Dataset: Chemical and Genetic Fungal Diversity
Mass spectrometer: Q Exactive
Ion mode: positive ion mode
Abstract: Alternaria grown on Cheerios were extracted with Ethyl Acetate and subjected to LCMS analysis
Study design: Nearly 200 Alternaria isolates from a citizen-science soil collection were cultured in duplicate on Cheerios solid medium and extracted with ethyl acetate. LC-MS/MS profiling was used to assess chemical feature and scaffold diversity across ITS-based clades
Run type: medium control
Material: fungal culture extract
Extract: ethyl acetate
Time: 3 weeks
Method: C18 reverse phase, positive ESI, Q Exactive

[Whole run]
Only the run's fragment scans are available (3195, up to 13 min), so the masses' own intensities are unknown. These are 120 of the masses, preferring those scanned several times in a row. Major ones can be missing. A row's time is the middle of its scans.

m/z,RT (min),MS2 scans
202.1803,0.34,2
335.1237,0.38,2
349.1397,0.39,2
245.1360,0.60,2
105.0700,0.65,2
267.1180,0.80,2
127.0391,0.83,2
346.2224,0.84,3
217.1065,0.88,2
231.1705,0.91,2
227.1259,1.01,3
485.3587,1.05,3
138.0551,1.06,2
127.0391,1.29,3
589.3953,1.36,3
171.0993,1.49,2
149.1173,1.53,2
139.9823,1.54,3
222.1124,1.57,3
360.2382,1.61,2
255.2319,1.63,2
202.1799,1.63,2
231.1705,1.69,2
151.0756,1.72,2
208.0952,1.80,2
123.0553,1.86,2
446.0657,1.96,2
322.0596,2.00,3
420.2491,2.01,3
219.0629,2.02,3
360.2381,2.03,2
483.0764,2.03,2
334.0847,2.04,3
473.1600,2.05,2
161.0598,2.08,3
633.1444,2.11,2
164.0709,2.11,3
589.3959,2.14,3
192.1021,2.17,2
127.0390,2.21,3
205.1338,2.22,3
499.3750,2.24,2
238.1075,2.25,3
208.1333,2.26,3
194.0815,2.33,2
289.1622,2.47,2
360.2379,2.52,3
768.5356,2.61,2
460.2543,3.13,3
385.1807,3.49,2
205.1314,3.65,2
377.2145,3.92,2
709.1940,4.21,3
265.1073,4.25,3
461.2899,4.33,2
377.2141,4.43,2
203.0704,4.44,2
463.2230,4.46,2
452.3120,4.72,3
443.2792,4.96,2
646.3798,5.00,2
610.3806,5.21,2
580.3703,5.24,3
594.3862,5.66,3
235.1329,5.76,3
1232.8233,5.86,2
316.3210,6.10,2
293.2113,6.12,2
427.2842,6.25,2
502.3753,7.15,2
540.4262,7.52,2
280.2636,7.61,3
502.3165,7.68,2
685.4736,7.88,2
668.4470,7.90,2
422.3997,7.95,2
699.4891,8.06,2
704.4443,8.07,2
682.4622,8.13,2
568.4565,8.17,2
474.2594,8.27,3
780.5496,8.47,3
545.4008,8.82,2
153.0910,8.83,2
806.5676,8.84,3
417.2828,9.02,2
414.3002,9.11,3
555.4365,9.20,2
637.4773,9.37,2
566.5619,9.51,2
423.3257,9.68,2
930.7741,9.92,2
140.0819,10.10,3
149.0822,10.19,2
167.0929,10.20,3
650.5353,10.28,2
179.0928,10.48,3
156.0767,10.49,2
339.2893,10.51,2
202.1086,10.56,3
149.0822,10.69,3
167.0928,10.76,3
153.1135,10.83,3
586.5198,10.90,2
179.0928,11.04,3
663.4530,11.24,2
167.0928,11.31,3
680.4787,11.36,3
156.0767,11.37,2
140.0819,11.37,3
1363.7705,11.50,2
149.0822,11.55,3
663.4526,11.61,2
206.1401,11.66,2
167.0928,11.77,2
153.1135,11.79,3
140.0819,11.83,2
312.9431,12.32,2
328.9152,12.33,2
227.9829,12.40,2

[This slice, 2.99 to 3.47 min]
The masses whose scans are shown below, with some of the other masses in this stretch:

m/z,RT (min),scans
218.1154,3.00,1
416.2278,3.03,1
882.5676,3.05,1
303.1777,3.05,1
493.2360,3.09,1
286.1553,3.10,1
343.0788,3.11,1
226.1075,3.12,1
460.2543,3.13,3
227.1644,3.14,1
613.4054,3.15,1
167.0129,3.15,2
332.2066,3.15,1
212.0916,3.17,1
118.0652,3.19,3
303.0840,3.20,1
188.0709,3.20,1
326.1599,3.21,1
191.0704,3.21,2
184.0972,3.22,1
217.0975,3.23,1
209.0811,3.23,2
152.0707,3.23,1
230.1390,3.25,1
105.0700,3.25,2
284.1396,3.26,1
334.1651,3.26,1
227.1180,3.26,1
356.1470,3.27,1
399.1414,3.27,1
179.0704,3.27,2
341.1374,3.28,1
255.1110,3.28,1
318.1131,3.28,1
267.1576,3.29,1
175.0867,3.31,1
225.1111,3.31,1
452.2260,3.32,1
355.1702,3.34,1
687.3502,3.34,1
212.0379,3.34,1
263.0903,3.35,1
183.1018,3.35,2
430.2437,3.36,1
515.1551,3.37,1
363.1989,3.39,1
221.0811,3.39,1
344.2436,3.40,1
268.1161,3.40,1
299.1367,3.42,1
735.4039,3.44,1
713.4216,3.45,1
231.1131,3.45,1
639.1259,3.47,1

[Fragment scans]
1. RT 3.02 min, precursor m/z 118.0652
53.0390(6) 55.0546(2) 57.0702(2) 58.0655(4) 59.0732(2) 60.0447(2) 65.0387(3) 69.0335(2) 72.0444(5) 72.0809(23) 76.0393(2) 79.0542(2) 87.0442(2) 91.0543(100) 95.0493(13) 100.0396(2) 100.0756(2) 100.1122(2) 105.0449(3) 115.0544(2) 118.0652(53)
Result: The ion is C8H8N+.
Peak assignments:
m/z 53.0390 C4H5+ loss of C4H3N
m/z 91.0543 C7H7+ loss of HCN
m/z 118.0652 precursor

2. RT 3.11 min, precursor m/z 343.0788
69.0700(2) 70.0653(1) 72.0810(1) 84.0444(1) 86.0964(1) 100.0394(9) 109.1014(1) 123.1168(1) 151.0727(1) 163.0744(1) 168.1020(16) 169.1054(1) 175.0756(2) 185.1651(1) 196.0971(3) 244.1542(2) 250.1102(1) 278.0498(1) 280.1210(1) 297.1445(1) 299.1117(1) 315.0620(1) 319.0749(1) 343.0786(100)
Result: Ion formula probably C16H16NaO7+. Another ion of the same compound would help confirm this.

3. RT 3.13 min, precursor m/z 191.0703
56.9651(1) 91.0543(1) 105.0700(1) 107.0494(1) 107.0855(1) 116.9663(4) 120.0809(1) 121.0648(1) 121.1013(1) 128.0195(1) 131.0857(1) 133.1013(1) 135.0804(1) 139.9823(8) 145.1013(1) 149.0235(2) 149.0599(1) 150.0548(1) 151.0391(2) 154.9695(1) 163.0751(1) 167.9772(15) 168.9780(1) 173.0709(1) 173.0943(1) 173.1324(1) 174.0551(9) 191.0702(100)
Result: Ion formula probably C11H11O3+. This scan alone may not settle the call.

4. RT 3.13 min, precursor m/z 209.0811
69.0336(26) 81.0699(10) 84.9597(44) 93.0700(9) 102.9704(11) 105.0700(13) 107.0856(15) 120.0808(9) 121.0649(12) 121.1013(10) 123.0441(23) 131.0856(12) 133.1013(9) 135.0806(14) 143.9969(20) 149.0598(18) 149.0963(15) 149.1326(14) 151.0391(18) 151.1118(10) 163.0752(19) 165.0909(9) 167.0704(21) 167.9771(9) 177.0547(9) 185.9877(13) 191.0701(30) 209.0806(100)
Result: Losses from the precursor: H2O to 191.0701, C2H2O to 167.0704, CH2O2 to 163.0752, C2H4O2 to 149.0598. Fragments with one fitting formula: 149.0963 C10H13O+, 135.0806 C9H11O+, 133.1013 C10H13+, 131.0856 C10H11+, 123.0441 C7H7O2+, 121.1013 C9H13+, 121.0649 C8H9O+, 107.0856 C8H11+, 105.0700 C8H9+, 93.0700 C7H9+, 81.0699 C6H9+, 69.0336 C4H5O+.

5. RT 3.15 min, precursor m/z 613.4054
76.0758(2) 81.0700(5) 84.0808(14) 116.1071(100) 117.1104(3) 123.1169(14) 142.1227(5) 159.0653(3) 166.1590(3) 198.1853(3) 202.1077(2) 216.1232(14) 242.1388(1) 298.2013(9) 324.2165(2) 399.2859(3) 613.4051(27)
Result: Likely formula C32H56N2O9 ([M+H]+, ion C32H57N2O9+).
Peak assignments:
m/z 81.0700 C6H9+
m/z 84.0808 C5H10N+
m/z 116.1071 C6H14NO+
m/z 123.1169 C9H15+
m/z 142.1227 C8H16NO+
m/z 216.1232 C10H18NO4+
m/z 298.2013 C16H28NO4+
m/z 613.4051 precursor

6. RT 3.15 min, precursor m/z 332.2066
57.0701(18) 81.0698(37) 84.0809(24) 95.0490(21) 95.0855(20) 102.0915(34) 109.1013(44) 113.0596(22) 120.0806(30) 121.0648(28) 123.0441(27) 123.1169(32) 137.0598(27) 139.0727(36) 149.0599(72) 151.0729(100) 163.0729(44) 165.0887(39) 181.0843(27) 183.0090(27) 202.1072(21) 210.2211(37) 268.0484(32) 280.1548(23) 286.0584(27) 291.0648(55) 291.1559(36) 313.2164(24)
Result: Ion formula probably C16H30NO6+. This scan alone may not settle the call.
Peak assignments:
m/z 57.0701 C4H9+
m/z 81.0698 C6H9+
m/z 95.0490 C6H7O+
m/z 95.0855 C7H11+
m/z 109.1013 C8H13+
m/z 113.0596 C6H9O2+
m/z 121.0648 C8H9O+
m/z 123.0441 C7H7O2+
m/z 123.1169 C9H15+
m/z 137.0598 C8H9O2+
m/z 149.0599 C9H9O2+
m/z 202.1072 C9H16NO4+ loss of C7H14O2
m/z 210.2211 C14H28N+ loss of C2H2O6
m/z 280.1548 C15H22NO4+

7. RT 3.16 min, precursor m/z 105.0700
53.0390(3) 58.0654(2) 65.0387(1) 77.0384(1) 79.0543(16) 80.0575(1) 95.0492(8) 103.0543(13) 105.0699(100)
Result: The ion is C8H9+.

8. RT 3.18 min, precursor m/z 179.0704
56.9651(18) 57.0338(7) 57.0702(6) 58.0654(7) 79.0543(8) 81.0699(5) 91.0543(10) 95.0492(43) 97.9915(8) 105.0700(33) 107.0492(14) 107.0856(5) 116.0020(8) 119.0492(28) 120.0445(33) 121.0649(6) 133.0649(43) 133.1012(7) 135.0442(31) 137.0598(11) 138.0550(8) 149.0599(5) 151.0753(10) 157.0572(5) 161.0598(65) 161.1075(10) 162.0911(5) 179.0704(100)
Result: Likely formula C10H10O3 ([M+H]+, ion C10H11O3+).
Peak assignments:
m/z 57.0338 C3H5O+ loss of C7H6O2
m/z 79.0543 C6H7+ loss of C4H4O3
m/z 81.0699 C6H9+ loss of C4H2O3
m/z 91.0543 C7H7+ loss of C3H4O3
m/z 95.0492 C6H7O+ loss of C4H4O2
m/z 105.0700 C8H9+ loss of C2H2O3
m/z 107.0492 C7H7O+ loss of C3H4O2
m/z 107.0856 C8H11+ loss of C2O3
m/z 119.0492 C8H7O+ loss of C2H4O2
m/z 121.0649 C8H9O+ loss of C2H2O2
m/z 133.0649 C9H9O+ loss of CH2O2
m/z 135.0442 C8H7O2+ loss of C2H4O
m/z 137.0598 C8H9O2+ loss of C2H2O
m/z 149.0599 C9H9O2+ loss of CH2O
m/z 151.0753 C9H11O2+ loss of CO
m/z 161.0598 C10H9O2+ loss of H2O
m/z 179.0704 precursor

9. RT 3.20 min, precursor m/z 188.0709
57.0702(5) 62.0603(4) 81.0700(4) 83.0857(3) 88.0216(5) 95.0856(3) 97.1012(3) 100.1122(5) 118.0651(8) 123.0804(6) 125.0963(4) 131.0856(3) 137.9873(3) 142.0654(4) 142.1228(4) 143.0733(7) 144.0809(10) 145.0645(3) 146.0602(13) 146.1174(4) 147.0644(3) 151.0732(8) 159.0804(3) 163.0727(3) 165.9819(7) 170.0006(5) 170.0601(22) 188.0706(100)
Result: The ion is C11H10NO2+.

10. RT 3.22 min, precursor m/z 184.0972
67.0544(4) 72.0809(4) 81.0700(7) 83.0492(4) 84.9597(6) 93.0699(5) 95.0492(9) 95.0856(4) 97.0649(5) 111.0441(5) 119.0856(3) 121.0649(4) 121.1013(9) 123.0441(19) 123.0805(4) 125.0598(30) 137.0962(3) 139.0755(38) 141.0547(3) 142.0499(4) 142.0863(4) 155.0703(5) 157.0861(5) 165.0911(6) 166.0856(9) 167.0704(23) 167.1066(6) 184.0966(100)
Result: Likely formula C9H13NO3 ([M+H]+, ion C9H14NO3+).
Peak assignments:
m/z 67.0544 C5H7+ loss of C4H7NO3
m/z 72.0809 C4H10N+ loss of C5H4O3
m/z 81.0700 C6H9+ loss of C3H5NO3
m/z 83.0492 C5H7O+ loss of C4H7NO2
m/z 93.0699 C7H9+ loss of C2H5NO3
m/z 95.0492 C6H7O+ loss of C3H7NO2
m/z 95.0856 C7H11+ loss of C2H3NO3
m/z 97.0649 C6H9O+ loss of C3H5NO2
m/z 111.0441 C6H7O2+ loss of C3H7NO
m/z 121.0649 C8H9O+ loss of CH5NO2
m/z 123.0441 C7H7O2+ loss of C2H7NO
m/z 123.0805 C8H11O+ loss of CH3NO2
m/z 125.0598 C7H9O2+ loss of C2H5NO
m/z 139.0755 C8H11O2+ loss of CH3NO
m/z 141.0547 C7H9O3+ loss of C2H5N
m/z 142.0499 C6H8NO3+ loss of C3H6
m/z 142.0863 C7H12NO2+ loss of C2H2O
m/z 155.0703 C8H11O3+ loss of CH3N
m/z 157.0861 C8H13O3+ loss of HCN
m/z 166.0856 C9H12NO2+ loss of H2O
m/z 167.0704 C9H11O3+ loss of NH3
m/z 184.0966 precursor
Structure candidates for C9H13NO3 [M+H]+, most likely first:
3-Aipta, CC(=O)C1=C(O)C(C(C)C)NC1=O (0.20)
none of these (0.80)

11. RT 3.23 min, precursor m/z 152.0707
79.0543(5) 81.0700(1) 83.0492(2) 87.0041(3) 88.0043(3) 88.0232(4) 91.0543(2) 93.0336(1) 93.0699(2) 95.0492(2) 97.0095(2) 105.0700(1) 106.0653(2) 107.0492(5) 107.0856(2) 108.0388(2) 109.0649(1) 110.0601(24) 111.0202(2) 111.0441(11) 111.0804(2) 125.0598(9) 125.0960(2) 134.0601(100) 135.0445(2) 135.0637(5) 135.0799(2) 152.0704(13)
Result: Likely formula C8H9NO2 ([M+H]+, ion C8H10NO2+).
Peak assignments:
m/z 79.0543 C6H7+ loss of C2H3NO2
m/z 107.0492 C7H7O+ loss of CH3NO
m/z 110.0601 C6H8NO+ loss of C2H2O
m/z 111.0441 C6H7O2+ loss of C2H3N
m/z 125.0598 C7H9O2+ loss of HCN
m/z 134.0601 C8H8NO+ loss of H2O
m/z 152.0704 precursor
Structure candidates for C8H9NO2 [M+H]+, most likely first:
Acetaminophen, CC(=O)Nc1ccc(O)cc1 (0.27)
2-Acetamidophenol, CC(=O)Nc1ccccc1O (0.06)
none of these (0.67)

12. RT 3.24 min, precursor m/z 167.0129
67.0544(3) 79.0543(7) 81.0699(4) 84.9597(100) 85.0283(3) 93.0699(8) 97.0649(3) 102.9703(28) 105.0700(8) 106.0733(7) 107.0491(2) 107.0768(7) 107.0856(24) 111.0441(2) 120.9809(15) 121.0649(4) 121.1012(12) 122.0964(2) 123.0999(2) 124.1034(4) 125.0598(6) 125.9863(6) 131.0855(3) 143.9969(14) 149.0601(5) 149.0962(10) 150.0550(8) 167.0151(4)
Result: Reads as inorganic or metal-containing ion. This scan alone may not settle the call.

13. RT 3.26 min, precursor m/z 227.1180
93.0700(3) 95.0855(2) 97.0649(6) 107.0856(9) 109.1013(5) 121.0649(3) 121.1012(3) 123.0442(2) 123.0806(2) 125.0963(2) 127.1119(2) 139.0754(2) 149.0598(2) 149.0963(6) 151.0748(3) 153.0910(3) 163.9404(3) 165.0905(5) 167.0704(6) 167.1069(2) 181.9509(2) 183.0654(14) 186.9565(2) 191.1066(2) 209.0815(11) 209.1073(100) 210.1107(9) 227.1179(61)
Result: The ion is C14H15N2O+.
Peak assignments:
m/z 97.0649 C6H9O+ loss of C8H6N2
m/z 107.0856 C8H11+ loss of C6H4N2O
m/z 149.0963 C10H13O+ loss of C4H2N2
m/z 209.1073 C14H13N2+ loss of H2O
m/z 227.1179 precursor

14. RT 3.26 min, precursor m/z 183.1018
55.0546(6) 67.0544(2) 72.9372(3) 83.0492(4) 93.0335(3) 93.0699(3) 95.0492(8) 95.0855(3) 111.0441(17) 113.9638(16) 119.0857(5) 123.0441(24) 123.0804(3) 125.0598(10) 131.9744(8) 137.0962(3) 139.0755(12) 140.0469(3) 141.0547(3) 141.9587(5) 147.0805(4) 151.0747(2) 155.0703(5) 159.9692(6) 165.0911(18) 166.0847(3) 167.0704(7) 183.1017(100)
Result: The ion is C10H15O3+.
Peak assignments:
m/z 55.0546 C4H7+ loss of C6H8O3
m/z 67.0544 C5H7+ loss of C5H8O3
m/z 83.0492 C5H7O+ loss of C5H8O2
m/z 93.0335 C6H5O+ loss of C4H10O2
m/z 93.0699 C7H9+ loss of C3H6O3
m/z 95.0492 C6H7O+ loss of C4H8O2
m/z 95.0855 C7H11+ loss of C3H4O3
m/z 111.0441 C6H7O2+ loss of C4H8O
m/z 119.0857 C9H11+ loss of CH2O2 + H2O
m/z 123.0441 C7H7O2+ loss of C3H8O
m/z 123.0804 C8H11O+ loss of C2H4O2
m/z 125.0598 C7H9O2+ loss of C3H6O
m/z 137.0962 C9H13O+ loss of CH2O2
m/z 139.0755 C8H11O2+ loss of C2H4O
m/z 140.0469 C7H8O3+•
m/z 141.0547 C7H9O3+ loss of C3H6
m/z 147.0805 C10H11O+ loss of 2 H2O
m/z 151.0747 C9H11O2+ loss of CH4O
m/z 155.0703 C8H11O3+ loss of C2H4
m/z 165.0911 C10H13O2+ loss of H2O
m/z 167.0704 C9H11O3+ loss of CH4
m/z 183.1017 precursor

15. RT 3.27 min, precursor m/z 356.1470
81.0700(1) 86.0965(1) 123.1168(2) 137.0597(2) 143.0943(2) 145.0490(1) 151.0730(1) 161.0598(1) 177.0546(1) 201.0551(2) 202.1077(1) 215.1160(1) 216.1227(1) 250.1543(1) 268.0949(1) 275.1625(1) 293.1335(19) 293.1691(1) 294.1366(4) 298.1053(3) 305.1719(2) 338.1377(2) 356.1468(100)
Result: The ion is C18H23NNaO5+. Another ion of the same compound would help confirm this.

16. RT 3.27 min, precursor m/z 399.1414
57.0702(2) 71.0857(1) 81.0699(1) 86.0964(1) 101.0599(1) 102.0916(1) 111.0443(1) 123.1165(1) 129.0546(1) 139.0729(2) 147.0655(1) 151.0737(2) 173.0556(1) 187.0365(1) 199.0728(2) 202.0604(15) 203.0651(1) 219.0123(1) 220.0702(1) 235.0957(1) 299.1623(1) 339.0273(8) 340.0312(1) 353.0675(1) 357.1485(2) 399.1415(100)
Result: Likely formula C20H24O7 ([M+Na]+, ion C20H24NaO7+).
Peak assignments:
m/z 57.0702 C4H9+
m/z 71.0857 C5H11+
m/z 81.0699 C6H9+
m/z 101.0599 C5H9O2+
m/z 111.0443 C6H7O2+
m/z 123.1165 C9H15+
m/z 129.0546 C6H9O3+
m/z 139.0729 C6H12NaO2+
m/z 147.0655 C6H11O4+
m/z 151.0737 C7H12NaO2+
m/z 187.0365 C9H8NaO3+
m/z 199.0728 C11H12NaO2+
m/z 202.0604 C10H11NaO3+•
m/z 235.0957 C13H15O4+ loss of C7H9NaO3
m/z 399.1415 precursor
Structure candidates for C20H24O7 [M+Na]+, most likely first:
COc1cc(C(O)C(CO)Oc2ccc(C=CCO)cc2OC)ccc1O (0.43)
none of these (0.57)

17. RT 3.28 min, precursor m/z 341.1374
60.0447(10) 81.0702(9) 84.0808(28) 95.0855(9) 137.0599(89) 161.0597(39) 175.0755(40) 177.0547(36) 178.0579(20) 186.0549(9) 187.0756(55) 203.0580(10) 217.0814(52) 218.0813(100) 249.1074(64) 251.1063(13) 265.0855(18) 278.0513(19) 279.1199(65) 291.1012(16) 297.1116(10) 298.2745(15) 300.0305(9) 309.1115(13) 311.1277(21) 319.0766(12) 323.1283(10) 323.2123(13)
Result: Losses from the precursor: CH2O to 311.1277, CH4O to 309.1115. Fragments with one fitting formula: 137.0599 C8H9O2+, 95.0855 C7H11+, 84.0808 C5H10N+, 81.0702 C6H9+, 60.0447 C2H6NO+.

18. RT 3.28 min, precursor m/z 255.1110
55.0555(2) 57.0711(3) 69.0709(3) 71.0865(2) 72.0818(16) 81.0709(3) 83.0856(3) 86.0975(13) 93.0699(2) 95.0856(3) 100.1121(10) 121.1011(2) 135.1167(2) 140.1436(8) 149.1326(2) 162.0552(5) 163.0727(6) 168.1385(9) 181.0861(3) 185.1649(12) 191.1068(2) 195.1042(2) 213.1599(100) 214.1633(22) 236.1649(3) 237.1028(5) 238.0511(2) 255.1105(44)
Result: Fragments with one fitting formula: 100.1121 C6H14N+.

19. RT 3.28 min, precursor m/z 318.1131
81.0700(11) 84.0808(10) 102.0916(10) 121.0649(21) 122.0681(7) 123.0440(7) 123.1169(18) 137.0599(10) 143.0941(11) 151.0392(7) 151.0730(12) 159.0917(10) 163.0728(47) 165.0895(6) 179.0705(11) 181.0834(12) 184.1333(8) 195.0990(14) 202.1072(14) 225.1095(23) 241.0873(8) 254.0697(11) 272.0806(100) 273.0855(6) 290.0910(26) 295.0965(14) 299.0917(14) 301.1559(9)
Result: Fragments with one fitting formula: 159.0917 C10H11N2+, 137.0599 C8H9O2+, 123.1169 C9H15+, 123.0440 C7H7O2+, 121.0649 C8H9O+, 102.0916 C5H12NO+, 84.0808 C5H10N+, 81.0700 C6H9+.

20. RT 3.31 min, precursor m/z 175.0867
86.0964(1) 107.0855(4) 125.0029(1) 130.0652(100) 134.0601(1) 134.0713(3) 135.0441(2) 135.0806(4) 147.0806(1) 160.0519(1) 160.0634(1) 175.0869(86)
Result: Likely formula C10H10N2O ([M+H]+, ion C10H11N2O+). Class: Indoles and derivatives.
Peak assignments:
m/z 130.0652 C9H8N+ loss of CH3NO
m/z 135.0806 C9H11O+ loss of CN2
m/z 175.0869 precursor

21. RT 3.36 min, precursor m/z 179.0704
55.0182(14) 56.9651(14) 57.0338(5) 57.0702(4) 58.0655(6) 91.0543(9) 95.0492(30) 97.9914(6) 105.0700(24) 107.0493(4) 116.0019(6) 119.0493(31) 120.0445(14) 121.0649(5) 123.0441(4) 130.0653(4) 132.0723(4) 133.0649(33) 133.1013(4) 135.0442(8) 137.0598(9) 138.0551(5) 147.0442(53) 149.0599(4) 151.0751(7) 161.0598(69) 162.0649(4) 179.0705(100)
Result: Tentative: Coniferyl aldehyde (C10H10O3, [M+H]+), COc1cc(C=CC=O)ccc1O, or a close isomer.
Peak assignments:
m/z 55.0182 C3H3O+ loss of C7H8O2
m/z 91.0543 C7H7+ loss of C3H4O3
m/z 95.0492 C6H7O+ loss of C4H4O2
m/z 105.0700 C8H9+ loss of C2H2O3
m/z 107.0493 C7H7O+ loss of C3H4O2
m/z 119.0493 C8H7O+ loss of C2H4O2
m/z 121.0649 C8H9O+ loss of C2H2O2
m/z 123.0441 C7H7O2+ loss of C3H4O
m/z 133.0649 C9H9O+ loss of CH2O2
m/z 137.0598 C8H9O2+ loss of C2H2O
m/z 147.0442 C9H7O2+ loss of CH4O
m/z 151.0751 C9H11O2+ loss of CO
m/z 161.0598 C10H9O2+ loss of H2O
m/z 179.0705 precursor

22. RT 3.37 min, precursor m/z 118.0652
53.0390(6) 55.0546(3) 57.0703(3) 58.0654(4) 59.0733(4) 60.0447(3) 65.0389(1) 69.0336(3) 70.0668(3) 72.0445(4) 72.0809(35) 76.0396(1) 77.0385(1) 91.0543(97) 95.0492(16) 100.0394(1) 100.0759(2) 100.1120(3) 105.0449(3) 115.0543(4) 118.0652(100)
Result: The ion is C8H8N+.
Peak assignments:
m/z 53.0390 C4H5+ loss of C4H3N
m/z 91.0543 C7H7+ loss of HCN
m/z 118.0652 precursor

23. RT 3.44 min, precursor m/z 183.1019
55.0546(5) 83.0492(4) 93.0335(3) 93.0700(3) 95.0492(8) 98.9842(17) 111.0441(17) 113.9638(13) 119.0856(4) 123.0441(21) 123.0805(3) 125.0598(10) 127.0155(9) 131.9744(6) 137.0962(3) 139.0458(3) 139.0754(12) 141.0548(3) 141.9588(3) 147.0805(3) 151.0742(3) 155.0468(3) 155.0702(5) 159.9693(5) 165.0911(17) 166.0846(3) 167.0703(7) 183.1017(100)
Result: The ion is C10H15O3+.
Peak assignments:
m/z 55.0546 C4H7+ loss of C6H8O3
m/z 83.0492 C5H7O+ loss of C5H8O2
m/z 93.0335 C6H5O+ loss of C4H10O2
m/z 93.0700 C7H9+ loss of C3H6O3
m/z 95.0492 C6H7O+ loss of C4H8O2
m/z 111.0441 C6H7O2+ loss of C4H8O
m/z 119.0856 C9H11+ loss of CH2O2 + H2O
m/z 123.0441 C7H7O2+ loss of C3H8O
m/z 123.0805 C8H11O+ loss of C2H4O2
m/z 125.0598 C7H9O2+ loss of C3H6O
m/z 137.0962 C9H13O+ loss of CH2O2
m/z 139.0754 C8H11O2+ loss of C2H4O
m/z 141.0548 C7H9O3+ loss of C3H6
m/z 147.0805 C10H11O+ loss of 2 H2O
m/z 155.0702 C8H11O3+ loss of C2H4
m/z 165.0911 C10H13O2+ loss of H2O
m/z 167.0703 C9H11O3+ loss of CH4
m/z 183.1017 precursor

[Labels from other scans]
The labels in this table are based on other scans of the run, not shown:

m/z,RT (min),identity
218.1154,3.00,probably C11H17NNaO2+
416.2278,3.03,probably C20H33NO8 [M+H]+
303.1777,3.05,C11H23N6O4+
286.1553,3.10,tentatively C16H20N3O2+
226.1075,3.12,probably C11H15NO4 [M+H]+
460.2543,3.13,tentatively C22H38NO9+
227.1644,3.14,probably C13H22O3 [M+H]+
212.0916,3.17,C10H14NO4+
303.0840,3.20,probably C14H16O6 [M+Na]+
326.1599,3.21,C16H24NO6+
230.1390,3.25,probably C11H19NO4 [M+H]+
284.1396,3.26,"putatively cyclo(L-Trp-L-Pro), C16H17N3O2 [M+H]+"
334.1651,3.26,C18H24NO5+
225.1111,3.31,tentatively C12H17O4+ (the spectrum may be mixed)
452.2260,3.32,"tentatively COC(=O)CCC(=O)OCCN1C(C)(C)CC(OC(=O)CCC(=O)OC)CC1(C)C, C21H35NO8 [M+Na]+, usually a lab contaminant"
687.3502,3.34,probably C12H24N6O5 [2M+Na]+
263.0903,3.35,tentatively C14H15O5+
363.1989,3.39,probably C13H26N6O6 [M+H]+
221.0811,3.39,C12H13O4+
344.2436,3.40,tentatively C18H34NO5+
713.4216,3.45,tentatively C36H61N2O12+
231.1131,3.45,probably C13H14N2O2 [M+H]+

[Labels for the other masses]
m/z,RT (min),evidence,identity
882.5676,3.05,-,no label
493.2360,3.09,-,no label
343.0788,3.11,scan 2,tentatively C16H16NaO7+
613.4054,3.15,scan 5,probably C32H56N2O9 [M+H]+
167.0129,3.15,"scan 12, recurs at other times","probably an inorganic or metal-containing ion (perhaps background, or a peak's tail)"
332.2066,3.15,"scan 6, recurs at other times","tentatively C16H30NO6+ (perhaps background, or a peak's tail)"
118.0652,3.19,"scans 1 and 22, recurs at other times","C8H8N+ (perhaps background, or a peak's tail)"
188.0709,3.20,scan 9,probably C11H10NO2+
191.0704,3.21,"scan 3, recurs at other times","tentatively C11H11O3+ (perhaps background, or a peak's tail)"
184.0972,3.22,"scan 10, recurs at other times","probably C9H13NO3 [M+H]+ (perhaps background, or a peak's tail)"
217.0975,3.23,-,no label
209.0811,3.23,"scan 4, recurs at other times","no label (perhaps background, or a peak's tail)"
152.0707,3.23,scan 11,probably C8H9NO2 [M+H]+
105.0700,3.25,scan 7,probably C8H9+
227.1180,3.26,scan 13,C14H15N2O+
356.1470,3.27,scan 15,probably C18H23NNaO5+
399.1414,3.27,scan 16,probably C20H24O7 [M+Na]+
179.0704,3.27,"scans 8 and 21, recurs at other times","tentatively Coniferyl aldehyde or an isomer, C10H10O3 [M+H]+ (perhaps background, or a peak's tail)"
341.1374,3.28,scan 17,no label
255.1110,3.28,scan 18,no label
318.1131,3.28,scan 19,no label
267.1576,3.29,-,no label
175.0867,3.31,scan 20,probably C10H10N2O [M+H]+
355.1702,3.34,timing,probably [M+Na]+ of the molecule that gives 687.3502 (C12H24N6O5)
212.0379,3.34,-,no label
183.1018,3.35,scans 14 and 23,C10H15O3+
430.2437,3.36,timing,"probably [M+H]+ of the molecule that gives 452.2260 (C21H35NO8), usually a lab contaminant"
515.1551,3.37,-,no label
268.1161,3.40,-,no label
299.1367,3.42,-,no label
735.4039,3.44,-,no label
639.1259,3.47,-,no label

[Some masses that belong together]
- At 3.32 min, 2 masses probably come from one molecule, tentatively COC(=O)CCC(=O)OCCN1C(C)(C)CC(OC(=O)CCC(=O)OC)CC1(C)C (C21H35NO8), usually a lab contaminant: 452.2260 [M+Na]+ and 430.2437 [M+H]+.
- At 3.34 min, 2 masses probably come from one molecule, C12H24N6O5: 687.3502 [2M+Na]+ and 355.1702 [M+Na]+.